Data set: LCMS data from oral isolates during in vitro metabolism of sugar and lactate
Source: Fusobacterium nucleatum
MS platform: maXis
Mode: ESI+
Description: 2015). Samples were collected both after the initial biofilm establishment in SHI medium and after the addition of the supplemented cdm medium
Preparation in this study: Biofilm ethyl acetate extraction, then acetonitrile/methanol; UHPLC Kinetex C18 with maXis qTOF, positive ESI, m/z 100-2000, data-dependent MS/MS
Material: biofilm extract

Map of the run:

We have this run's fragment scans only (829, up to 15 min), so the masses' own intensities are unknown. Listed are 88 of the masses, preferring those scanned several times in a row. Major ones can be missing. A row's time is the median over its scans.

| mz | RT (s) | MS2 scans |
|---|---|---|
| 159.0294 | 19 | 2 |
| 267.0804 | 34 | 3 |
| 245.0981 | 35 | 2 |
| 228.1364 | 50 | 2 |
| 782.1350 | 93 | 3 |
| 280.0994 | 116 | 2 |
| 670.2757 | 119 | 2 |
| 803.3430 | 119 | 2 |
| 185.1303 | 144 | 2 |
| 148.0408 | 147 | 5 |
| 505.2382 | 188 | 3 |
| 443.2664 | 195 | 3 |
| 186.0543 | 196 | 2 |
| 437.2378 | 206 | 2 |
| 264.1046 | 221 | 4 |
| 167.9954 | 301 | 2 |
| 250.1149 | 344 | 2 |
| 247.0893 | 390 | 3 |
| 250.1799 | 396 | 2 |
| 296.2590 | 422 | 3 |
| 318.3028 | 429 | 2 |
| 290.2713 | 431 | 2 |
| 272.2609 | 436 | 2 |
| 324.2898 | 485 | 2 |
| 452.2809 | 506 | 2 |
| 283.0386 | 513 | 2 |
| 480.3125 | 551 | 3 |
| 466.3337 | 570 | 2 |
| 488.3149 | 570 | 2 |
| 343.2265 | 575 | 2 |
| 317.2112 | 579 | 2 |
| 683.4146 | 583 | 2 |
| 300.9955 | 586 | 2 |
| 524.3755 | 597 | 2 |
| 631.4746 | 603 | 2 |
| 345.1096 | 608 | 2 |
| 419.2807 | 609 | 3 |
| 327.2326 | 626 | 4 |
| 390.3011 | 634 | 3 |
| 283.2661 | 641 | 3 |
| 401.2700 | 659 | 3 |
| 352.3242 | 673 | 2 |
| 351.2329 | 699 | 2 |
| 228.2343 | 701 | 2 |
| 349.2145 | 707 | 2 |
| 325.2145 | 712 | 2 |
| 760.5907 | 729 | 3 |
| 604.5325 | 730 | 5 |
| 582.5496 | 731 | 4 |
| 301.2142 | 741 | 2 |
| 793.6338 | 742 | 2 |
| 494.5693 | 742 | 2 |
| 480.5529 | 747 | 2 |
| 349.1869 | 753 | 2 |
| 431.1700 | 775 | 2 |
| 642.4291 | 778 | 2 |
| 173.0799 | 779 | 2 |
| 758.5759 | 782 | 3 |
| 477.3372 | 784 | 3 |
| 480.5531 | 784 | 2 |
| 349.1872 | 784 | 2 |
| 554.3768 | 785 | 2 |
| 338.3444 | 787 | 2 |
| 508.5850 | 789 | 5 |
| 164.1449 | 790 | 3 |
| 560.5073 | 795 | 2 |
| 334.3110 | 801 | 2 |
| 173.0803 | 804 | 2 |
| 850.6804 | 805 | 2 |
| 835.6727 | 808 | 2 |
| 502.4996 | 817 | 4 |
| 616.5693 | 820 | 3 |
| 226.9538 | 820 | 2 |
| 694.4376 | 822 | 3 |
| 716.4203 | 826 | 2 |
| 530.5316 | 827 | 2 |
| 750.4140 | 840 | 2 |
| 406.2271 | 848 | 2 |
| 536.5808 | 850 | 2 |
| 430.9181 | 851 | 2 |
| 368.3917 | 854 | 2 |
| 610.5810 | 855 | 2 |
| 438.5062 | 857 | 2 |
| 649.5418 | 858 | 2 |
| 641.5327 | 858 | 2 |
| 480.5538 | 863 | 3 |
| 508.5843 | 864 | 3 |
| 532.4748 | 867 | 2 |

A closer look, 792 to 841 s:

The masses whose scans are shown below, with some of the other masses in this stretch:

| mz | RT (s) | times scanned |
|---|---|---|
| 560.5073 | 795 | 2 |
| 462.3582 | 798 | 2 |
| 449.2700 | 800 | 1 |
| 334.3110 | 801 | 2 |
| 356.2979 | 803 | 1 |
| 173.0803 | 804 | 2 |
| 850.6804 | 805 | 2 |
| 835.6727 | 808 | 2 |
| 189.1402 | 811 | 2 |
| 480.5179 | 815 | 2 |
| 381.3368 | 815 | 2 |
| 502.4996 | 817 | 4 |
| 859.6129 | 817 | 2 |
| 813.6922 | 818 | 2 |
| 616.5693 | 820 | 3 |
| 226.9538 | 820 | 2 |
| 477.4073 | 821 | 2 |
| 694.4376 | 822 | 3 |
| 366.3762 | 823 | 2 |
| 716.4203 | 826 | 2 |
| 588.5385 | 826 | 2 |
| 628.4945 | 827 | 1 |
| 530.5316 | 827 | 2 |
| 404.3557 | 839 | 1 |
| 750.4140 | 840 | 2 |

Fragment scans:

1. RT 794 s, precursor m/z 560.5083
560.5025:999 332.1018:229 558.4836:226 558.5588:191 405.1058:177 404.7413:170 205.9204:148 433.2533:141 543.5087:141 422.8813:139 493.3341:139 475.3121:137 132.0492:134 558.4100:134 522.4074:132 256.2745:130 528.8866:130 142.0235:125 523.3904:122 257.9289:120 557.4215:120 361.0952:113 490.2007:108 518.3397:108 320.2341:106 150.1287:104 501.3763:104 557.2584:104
Ion formula probably C34H67NNaO3+. This ion alone may not settle the call. Some main peaks are unassigned, so the spectrum may be mixed.

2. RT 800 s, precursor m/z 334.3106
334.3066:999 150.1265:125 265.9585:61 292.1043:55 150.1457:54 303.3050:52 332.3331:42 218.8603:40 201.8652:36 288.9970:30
Ion formula probably C20H41NNaO+. This ion alone may not settle the call.

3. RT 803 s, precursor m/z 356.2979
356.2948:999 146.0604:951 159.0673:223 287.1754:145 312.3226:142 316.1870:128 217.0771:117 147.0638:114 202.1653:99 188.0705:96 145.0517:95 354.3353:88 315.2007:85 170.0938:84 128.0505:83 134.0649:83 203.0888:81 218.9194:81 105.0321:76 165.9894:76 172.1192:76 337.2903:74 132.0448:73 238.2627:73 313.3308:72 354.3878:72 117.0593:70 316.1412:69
Formula candidates: C24H38NO+ 0.34; C21H42NOS+ 0.14. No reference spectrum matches.

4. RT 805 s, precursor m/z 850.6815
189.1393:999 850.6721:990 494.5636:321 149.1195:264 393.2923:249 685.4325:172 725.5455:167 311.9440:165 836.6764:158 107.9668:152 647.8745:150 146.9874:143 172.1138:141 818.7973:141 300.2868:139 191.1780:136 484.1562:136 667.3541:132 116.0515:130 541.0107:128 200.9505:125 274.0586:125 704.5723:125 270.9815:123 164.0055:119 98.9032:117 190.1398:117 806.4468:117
Ion formula probably C48H93NNaO9+. This ion alone may not settle the call.

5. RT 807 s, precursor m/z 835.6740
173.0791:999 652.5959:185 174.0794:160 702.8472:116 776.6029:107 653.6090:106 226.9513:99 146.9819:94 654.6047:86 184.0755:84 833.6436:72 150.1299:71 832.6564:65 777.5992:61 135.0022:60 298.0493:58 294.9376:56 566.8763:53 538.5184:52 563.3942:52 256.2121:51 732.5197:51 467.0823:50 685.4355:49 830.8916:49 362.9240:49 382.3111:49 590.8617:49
Ion formula probably C49H92N2O6P+. Some main peaks are unassigned, so the spectrum may be mixed.

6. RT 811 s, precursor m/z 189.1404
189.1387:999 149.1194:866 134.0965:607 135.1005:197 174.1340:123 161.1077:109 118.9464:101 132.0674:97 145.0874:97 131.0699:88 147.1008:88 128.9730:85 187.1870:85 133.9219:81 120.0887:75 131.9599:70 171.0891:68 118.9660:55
The ion is C12H17N2+. A better scan would help confirm this.
Peak assignments: 134.0965: C9H12N+ (loss of C3H5N) | 161.1077: C10H13N2+ (loss of C2H4) | 189.1387: C12H17N2+ precursor

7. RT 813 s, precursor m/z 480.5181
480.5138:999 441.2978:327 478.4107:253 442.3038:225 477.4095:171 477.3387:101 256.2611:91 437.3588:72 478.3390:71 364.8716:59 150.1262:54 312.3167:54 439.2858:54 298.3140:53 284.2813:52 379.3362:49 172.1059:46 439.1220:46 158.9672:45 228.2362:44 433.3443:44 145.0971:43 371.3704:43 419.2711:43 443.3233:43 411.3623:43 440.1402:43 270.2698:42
Ion formula probably C32H66NO+. A better scan would help confirm this.

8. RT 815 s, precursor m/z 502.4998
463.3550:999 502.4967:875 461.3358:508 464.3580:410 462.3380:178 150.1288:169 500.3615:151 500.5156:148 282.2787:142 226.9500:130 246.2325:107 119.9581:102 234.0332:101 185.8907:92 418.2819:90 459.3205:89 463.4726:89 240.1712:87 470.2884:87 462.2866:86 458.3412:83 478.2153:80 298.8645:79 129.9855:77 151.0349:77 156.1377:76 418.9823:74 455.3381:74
Ion formula probably C32H65NNaO+. This ion alone may not settle the call. Some main peaks are unassigned, so the spectrum may be mixed.

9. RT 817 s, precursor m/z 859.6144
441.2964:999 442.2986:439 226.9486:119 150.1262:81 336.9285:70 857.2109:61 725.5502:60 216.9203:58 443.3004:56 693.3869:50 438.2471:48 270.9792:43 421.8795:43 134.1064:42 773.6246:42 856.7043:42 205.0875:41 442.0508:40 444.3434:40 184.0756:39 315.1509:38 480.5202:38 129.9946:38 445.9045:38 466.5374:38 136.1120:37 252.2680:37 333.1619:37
The ion is C52H84NaO8+. A better scan would help confirm this.
Peak assignments: 205.0875: C12H13O3+

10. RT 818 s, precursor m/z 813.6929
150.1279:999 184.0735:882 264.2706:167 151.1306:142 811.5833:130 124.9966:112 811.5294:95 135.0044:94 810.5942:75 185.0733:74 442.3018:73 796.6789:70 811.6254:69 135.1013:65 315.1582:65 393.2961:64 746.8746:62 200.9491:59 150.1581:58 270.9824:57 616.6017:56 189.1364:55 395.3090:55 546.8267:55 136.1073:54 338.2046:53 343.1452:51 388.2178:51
Tentatively the lipid SM 42:2;O2 (C47H93N2O6P, [M+H]+).
Peak assignments: 124.9966: C4HN2O3+ | 135.1013: C6H15O3+ | 150.1279: C10H16N+ | 189.1364: C12H17N2+ | 264.2706: C18H34N+ | 616.6017: C41H78NO2+

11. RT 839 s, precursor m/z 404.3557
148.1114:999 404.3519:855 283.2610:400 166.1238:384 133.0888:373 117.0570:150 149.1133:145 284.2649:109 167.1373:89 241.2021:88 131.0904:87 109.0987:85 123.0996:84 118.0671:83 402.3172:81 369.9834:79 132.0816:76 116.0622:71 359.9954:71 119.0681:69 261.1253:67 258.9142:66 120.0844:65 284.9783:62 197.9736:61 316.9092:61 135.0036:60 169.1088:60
Formula candidates: C26H46NO2+ 0.63. Top candidate: [M+H]+ of C26H45NO2. Under C26H46NO2+: fragments: 283.2610 C18H35O2+, 166.1238 C10H16NO+, 148.1114 C10H14N+, 132.0816 C9H10N+. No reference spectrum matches.

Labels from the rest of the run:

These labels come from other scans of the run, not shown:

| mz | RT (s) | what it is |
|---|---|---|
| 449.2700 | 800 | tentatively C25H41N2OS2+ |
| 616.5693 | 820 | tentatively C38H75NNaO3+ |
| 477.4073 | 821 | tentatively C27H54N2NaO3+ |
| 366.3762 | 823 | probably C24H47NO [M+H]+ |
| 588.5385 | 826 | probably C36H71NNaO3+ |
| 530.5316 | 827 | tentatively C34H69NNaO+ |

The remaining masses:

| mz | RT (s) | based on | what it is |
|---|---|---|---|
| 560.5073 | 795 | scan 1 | tentatively C34H67NNaO3+ (the spectrum may be mixed) |
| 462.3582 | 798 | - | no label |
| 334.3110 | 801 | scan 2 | tentatively C20H41NNaO+ |
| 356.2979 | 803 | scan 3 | no label |
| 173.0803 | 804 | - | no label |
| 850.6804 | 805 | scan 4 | tentatively C48H93NNaO9+ |
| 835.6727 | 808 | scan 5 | tentatively C49H92N2O6P+ (the spectrum may be mixed) |
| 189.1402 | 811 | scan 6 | probably C12H17N2+ |
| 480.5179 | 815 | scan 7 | tentatively C32H66NO+ |
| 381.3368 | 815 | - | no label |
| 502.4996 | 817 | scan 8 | tentatively C32H65NNaO+ (the spectrum may be mixed) |
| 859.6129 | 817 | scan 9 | probably C52H84NaO8+ |
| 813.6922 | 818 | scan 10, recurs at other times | tentatively SM 42:2;O2, C47H93N2O6P [M+H]+ (perhaps background, or a peak's tail) |
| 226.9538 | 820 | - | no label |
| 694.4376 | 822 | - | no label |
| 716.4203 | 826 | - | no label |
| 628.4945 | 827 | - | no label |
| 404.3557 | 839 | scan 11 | no label |
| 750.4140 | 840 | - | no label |